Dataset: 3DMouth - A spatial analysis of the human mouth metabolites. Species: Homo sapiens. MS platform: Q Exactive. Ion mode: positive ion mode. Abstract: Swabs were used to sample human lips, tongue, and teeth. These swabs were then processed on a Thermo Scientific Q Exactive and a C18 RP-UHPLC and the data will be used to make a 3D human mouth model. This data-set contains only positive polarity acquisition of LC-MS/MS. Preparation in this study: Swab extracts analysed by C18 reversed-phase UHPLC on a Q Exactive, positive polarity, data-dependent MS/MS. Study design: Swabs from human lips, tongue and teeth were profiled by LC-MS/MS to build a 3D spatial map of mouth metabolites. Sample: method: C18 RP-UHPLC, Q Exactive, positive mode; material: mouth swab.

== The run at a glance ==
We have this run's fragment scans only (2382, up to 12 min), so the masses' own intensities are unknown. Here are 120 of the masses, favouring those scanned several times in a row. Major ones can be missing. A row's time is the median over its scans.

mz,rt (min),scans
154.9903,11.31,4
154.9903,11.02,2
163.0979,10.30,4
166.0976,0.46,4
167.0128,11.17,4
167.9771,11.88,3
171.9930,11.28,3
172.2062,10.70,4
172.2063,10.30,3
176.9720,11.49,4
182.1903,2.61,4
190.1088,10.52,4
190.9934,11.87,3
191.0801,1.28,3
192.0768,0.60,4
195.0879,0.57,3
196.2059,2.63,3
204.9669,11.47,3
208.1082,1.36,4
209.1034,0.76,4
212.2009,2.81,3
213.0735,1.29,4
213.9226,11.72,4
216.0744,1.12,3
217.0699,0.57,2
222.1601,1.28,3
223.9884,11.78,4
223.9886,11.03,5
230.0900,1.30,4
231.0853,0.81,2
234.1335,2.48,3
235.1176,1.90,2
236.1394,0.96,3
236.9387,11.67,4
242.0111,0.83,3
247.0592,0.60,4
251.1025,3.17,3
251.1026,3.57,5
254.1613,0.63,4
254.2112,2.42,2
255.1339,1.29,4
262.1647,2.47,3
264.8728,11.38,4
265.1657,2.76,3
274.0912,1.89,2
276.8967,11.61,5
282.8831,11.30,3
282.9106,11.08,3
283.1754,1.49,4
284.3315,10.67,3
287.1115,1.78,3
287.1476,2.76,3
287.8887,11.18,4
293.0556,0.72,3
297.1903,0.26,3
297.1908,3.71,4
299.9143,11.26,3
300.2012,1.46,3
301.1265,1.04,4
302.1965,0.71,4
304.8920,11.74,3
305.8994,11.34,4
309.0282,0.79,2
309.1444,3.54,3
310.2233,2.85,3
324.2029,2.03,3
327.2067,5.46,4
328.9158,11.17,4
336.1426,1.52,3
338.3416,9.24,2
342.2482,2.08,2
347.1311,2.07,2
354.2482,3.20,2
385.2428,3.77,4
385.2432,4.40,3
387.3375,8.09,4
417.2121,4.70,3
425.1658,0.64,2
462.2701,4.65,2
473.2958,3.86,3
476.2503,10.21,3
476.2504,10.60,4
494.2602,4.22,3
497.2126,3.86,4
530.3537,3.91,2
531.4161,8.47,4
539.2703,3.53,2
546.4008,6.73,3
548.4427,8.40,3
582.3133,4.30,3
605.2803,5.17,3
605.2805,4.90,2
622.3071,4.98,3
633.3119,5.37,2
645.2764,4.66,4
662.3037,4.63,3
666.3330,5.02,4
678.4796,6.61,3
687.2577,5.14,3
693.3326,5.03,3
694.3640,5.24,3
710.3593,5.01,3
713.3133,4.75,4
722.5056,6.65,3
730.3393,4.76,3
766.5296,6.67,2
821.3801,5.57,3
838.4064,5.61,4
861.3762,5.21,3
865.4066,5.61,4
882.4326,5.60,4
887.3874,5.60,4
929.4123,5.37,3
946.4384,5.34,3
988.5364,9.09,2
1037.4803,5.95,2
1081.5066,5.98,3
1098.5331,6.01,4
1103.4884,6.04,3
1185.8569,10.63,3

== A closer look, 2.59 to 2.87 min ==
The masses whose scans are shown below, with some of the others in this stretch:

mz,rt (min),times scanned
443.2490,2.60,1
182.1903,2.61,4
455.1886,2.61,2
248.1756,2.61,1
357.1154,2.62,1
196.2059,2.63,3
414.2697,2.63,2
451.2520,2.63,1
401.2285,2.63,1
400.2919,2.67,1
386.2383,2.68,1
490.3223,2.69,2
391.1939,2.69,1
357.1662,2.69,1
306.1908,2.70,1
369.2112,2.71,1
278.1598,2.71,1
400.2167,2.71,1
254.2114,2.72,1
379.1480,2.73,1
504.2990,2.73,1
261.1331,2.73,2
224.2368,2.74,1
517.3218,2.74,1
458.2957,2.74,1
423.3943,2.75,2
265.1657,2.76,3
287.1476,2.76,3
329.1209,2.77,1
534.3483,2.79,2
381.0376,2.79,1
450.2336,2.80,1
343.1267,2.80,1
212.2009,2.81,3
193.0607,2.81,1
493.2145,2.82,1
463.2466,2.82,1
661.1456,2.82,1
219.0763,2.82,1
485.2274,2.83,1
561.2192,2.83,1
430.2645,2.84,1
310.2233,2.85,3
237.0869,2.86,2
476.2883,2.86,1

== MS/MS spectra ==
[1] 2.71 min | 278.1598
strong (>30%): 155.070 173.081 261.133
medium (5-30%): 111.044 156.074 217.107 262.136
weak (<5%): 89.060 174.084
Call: Tentatively 1,4,7,10-tetraoxacyclohexadecane-11,16-dione, O=C1CCCCC(=O)OCCOCCOCCO1 (C12H20O6, [M+NH4]+).
Chance of each structure for C12H20O6 [M+NH4]+: 1,4,7,10-tetraoxacyclohexadecane-11,16-dione, O=C1CCCCC(=O)OCCOCCOCCO1 0.61; none of these 0.39
Peak formulas, by exact mass: 261.133: C12H21O6+ loss of NH3; 217.107: C10H17O5+ loss of C2H7NO; 111.044: C6H7O2+; 89.060: C4H9O2+ loss of C8H15NO4

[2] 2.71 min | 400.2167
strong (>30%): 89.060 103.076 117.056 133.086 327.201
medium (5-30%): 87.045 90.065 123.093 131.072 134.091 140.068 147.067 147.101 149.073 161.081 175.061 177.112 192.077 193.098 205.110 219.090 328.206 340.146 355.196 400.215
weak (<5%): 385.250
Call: Precursor loses CH3NO to 355.196. By mass alone: 123.093 C7H11N2+, 89.060 C4H9O2+, 87.045 C4H7O2+. Possible markers: 89.060 (polyethylene glycol unit).

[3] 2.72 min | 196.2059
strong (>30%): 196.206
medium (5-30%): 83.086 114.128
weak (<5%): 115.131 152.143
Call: Likely N,N-Dicyclohexylmethylamine, CN(C1CCCCC1)C1CCCCC1 (C13H25N, [M+H]+). Likely class: Organonitrogen compounds.
Chance of each structure for C13H25N [M+H]+: N,N-Dicyclohexylmethylamine, CN(C1CCCCC1)C1CCCCC1 0.88; N-hept-6-enylcyclohexanamine, C=CCCCCCNC1CCCCC1 0.05; none of these 0.07
Peak formulas, by exact mass: 196.206: C13H26N+ precursor; 152.143: C10H18N+ loss of C3H8; 114.128: C7H16N+ (piece *N(C)C1CCCCC1); 83.086: C6H11+ (piece *C1CCCCC1)

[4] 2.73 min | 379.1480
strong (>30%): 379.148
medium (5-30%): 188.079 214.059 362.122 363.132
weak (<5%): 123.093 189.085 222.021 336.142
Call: Best ion formula, uncertain: C17H20N6NaO3+.
Peak formulas, by exact mass: 379.148: C17H20N6NaO3+ precursor; 362.122: C17H17N5NaO3+ loss of NH3; 336.142: C16H19N5NaO2+ loss of HNCO; 214.059: C9H9N3NaO2+ loss of C8H11N3O; 123.093: C7H11N2+

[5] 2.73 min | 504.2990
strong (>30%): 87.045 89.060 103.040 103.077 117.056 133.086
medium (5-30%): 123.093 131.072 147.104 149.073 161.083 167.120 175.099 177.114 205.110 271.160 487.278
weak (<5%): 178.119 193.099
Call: Likely formula C21H42O12 ([M+NH4]+, ion C21H46NO12+). Likely class: Carboxylic acids and derivatives.
Chance of each structure for C21H42O12 [M+NH4]+: COC(=O)COCCOCCOCCOCCOCCOCCOCCOCCOCCO 0.21; none of these 0.79
Peak formulas, by exact mass: 487.278: C21H43O12+ loss of NH3; 177.114: C8H17O4+; 175.099: C8H15O4+; 161.083: C7H13O4+; 147.104: C7H15O3+; 131.072: C6H11O3+; 117.056: C5H9O3+; 103.077: C5H11O2+; 103.040: C4H7O3+; 89.060: C4H9O2+; 87.045: C4H7O2+

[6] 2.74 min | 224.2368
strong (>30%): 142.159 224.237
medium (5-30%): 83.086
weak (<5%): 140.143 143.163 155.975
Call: Likely formula C15H29N ([M+H]+, ion C15H30N+). Likely class: Organonitrogen compounds.
Peak formulas, by exact mass: 224.237: C15H30N+ precursor; 142.159: C9H20N+ loss of C6H10; 140.143: C9H18N+ loss of C6H12; 83.086: C6H11+ loss of C9H19N

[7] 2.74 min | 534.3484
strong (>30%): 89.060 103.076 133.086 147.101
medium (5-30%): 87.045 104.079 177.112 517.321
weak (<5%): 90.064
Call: Likely COCCOCCOCCOCCOCCOCCOCCOCCOCCOCCOCCO (C23H48O12, [M+NH4]+). Likely class: Organooxygen compounds.
Chance of each structure for C23H48O12 [M+NH4]+: COCCOCCOCCOCCOCCOCCOCCOCCOCCOCCOCCO 0.77; none of these 0.23
Peak formulas, by exact mass: 517.321: C23H49O12+ loss of NH3; 177.112: C8H17O4+; 147.101: C7H15O3+ (piece *CCOCCOCCOC); 103.076: C5H11O2+ (piece *CCOCCOC); 89.060: C4H9O2+; 87.045: C4H7O2+

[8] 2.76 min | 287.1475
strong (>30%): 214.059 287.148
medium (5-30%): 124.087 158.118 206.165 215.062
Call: Best ion formula, uncertain: C13H20N4NaO2+. Another ion of the same compound would help confirm this.
Peak formulas, by exact mass: 287.148: C13H20N4NaO2+ precursor; 214.059: C9H9N3NaO2+ loss of C4H11N; 206.165: C12H20N3+ loss of CNNaO2; 158.118: C8H16NO2+ loss of C5H4N3Na; 124.087: C6H10N3+ loss of C7H10NNaO2

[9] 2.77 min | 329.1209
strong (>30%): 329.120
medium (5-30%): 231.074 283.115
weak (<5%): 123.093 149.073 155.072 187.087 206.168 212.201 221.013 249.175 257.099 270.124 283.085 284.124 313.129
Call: Precursor loses CH2O2 to 283.115. By mass alone: 123.093 C7H11N2+.

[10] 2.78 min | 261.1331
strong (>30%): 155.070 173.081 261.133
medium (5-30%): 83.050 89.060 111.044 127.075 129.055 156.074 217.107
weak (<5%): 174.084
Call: Likely magnesium adduct ion: MgC12H19N3O2+.

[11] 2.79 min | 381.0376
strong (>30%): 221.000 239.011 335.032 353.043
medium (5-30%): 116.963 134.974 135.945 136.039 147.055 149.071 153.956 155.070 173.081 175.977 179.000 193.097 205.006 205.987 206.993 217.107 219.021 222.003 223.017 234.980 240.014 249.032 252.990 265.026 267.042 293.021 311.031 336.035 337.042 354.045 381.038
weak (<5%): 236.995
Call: Likely metal adduct ion.

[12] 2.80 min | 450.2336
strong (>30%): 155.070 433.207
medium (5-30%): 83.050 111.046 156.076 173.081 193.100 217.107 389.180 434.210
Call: Likely 1,4,7,14,17,20-hexaoxacyclohexacosane-8,13,21,26-tetrone, O=C1CCCCC(=O)OCCOCCOC(=O)CCCCC(=O)OCCOCCO1 (C20H32O10, [M+NH4]+). Likely class: Carboxylic acids and derivatives.
Chance of each structure for C20H32O10 [M+NH4]+: 1,4,7,14,17,20-hexaoxacyclohexacosane-8,13,21,26-tetrone, O=C1CCCCC(=O)OCCOCCOC(=O)CCCCC(=O)OCCOCCO1 0.73; none of these 0.27
Peak formulas, by exact mass: 433.207: C20H33O10+ loss of NH3; 389.180: C18H29O9+ loss of C2H7NO; 217.107: C10H17O5+; 193.100: C15H13+; 111.046: C6H7O2+; 83.050: C5H7O+

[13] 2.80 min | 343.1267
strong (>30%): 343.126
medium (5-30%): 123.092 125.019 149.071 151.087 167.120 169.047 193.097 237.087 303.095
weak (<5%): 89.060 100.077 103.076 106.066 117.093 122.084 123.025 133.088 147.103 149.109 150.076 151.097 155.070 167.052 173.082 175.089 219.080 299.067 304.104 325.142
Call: By mass alone: 117.093 C6H13O2+, 89.060 C4H9O2+. Possible markers: 89.060 (polyethylene glycol unit).

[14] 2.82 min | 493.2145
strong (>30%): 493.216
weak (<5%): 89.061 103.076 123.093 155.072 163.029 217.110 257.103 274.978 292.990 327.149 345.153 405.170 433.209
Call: Likely formula C22H34N2O9 ([M+Na]+, ion C22H34N2NaO9+). Another ion of the same compound would help confirm this.
Peak formulas, by exact mass: 493.216: C22H34N2NaO9+ precursor; 405.170: C20H25N2O7+; 292.990: C10H6NaO9+; 123.093: C7H11N2+; 103.076: C5H11O2+; 89.061: C4H9O2+

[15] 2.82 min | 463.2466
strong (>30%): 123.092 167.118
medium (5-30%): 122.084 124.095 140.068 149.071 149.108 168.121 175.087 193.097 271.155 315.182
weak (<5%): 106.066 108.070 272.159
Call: Likely formula C25H30N6O3 ([M+H]+, ion C25H31N6O3+). Likely class: Benzene and substituted derivatives.
Peak formulas, by exact mass: 315.182: C17H23N4O2+ loss of C8H8N2O; 271.155: C15H19N4O+ loss of C10H12N2O2; 193.097: C10H13N2O2+; 175.087: C10H11N2O+; 167.118: C9H15N2O+; 149.108: C9H13N2+; 149.071: C8H9N2O+; 123.092: C7H11N2+; 106.066: C7H8N+

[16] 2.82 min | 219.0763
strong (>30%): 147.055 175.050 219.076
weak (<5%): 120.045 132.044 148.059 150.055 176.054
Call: Likely formula C11H10N2O3 ([M+H]+, ion C11H11N2O3+).
Peak formulas, by exact mass: 219.076: C11H11N2O3+ precursor; 175.050: C9H7N2O2+ loss of C2H4O; 150.055: C8H8NO2+ loss of C3H3NO; 147.055: C8H7N2O+ loss of C3H4O2; 132.044: C8H6NO+ loss of C3H5NO2; 120.045: C7H6NO+ loss of C4H5NO2

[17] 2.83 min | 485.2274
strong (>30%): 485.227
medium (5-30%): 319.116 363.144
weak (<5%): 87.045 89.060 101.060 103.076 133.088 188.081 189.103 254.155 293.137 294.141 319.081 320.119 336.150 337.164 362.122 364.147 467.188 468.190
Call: Elutes with scan 15, and the two masses fit one molecule, C25H30N6O3, as [M+H]+ there and [M+Na]+ here. So this ion is probably C25H30N6NaO3+.
Peak formulas, by exact mass: 485.227: C25H30N6NaO3+ precursor; 319.116: C16H16N4NaO2+ loss of C9H14N2O; 189.103: C11H13N2O+; 103.076: C5H11O2+; 101.060: C5H9O2+; 87.045: C4H7O2+

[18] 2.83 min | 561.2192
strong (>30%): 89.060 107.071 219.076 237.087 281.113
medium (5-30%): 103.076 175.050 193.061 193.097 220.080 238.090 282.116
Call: By mass alone: 107.071 C4H11O3+, 89.060 C4H9O2+. Possible markers: 89.060 (polyethylene glycol unit).

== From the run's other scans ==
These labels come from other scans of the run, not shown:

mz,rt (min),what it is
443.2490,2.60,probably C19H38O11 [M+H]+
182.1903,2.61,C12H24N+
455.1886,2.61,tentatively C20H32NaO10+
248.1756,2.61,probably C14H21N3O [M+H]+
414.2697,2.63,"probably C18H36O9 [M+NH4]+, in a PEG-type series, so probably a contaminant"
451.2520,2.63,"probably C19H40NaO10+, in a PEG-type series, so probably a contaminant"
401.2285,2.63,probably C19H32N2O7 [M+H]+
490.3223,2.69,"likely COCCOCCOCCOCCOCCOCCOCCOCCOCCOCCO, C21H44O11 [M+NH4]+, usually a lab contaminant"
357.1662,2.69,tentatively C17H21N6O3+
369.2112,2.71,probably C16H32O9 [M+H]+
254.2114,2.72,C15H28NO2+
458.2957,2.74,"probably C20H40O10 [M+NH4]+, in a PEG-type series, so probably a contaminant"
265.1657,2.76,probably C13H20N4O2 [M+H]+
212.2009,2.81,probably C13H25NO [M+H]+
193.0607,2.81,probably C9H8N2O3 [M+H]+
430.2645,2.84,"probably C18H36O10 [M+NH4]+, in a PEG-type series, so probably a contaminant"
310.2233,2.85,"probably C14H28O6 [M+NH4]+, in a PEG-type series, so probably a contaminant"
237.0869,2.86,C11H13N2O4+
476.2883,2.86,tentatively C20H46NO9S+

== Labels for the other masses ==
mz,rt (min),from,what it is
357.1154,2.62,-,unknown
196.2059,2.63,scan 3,"likely N,N-Dicyclohexylmethylamine, C13H25N [M+H]+, usually a lab contaminant"
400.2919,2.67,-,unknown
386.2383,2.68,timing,probably [M+NH4]+ of the molecule that gives 369.2112 (C16H32O9)
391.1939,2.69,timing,probably [M+Na]+ of the molecule that gives 369.2112 (C16H32O9)
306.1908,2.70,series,"likely a PEG-type polymer or detergent, one of a series with steps of C2H4O"
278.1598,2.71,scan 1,"tentatively 1,4,7,10-tetraoxacyclohexadecane-11,16-dione, C12H20O6 [M+NH4]+, usually a lab contaminant"
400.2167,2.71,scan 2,unknown
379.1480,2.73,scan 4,tentatively C17H20N6NaO3+
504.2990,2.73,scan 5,probably C21H42O12 [M+NH4]+
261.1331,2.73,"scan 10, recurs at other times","probably a magnesium adduct ion (perhaps background, or a peak's tail)"
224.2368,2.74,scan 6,probably C15H29N [M+H]+
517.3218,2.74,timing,"probably [M+H]+ of the molecule that gives 534.3483 (likely COCCOCCOCCOCCOCCOCCOCCOCCOCCOCCOCCO), usually a lab contaminant"
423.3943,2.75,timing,probably [2M+H]+ of the molecule that gives 212.2009 (C13H25NO)
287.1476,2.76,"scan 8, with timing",probably [M+Na]+ of the molecule that gives 265.1657 (C13H20N4O2)
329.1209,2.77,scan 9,unknown
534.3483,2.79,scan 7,"likely COCCOCCOCCOCCOCCOCCOCCOCCOCCOCCOCCO, C23H48O12 [M+NH4]+, usually a lab contaminant"
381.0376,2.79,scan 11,probably a metal adduct ion
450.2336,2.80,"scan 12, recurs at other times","likely 1,4,7,14,17,20-hexaoxacyclohexacosane-8,13,21,26-tetrone, C20H32O10 [M+NH4]+, usually a lab contaminant (perhaps background, or a peak's tail)"
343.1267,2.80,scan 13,unknown
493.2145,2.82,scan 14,probably C22H34N2O9 [M+Na]+
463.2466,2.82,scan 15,probably C25H30N6O3 [M+H]+
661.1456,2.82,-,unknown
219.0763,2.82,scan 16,probably C11H10N2O3 [M+H]+
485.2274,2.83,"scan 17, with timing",probably [M+Na]+ of the molecule that gives 463.2466 (C25H30N6O3)
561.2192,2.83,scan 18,unknown

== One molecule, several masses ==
- At 2.71 min, 3 masses probably come from one molecule, C16H32O9: 369.2112 [M+H]+, 391.1939 [M+Na]+ and 386.2383 [M+NH4]+.
- At 2.76 min, 2 masses probably come from one molecule, C13H20N4O2: 265.1657 [M+H]+ and 287.1476 [M+Na]+.
- At 2.79 min, 2 masses probably come from one molecule, likely COCCOCCOCCOCCOCCOCCOCCOCCOCCOCCOCCO (C23H48O12), usually a lab contaminant: 534.3483 [M+NH4]+ and 517.3218 [M+H]+.
- At 2.81 min, 2 masses probably come from one molecule, C13H25NO: 212.2009 [M+H]+ and 423.3943 [2M+H]+.
- At 2.82 min, 2 masses probably come from one molecule, C25H30N6O3: 463.2466 [M+H]+ and 485.2274 [M+Na]+.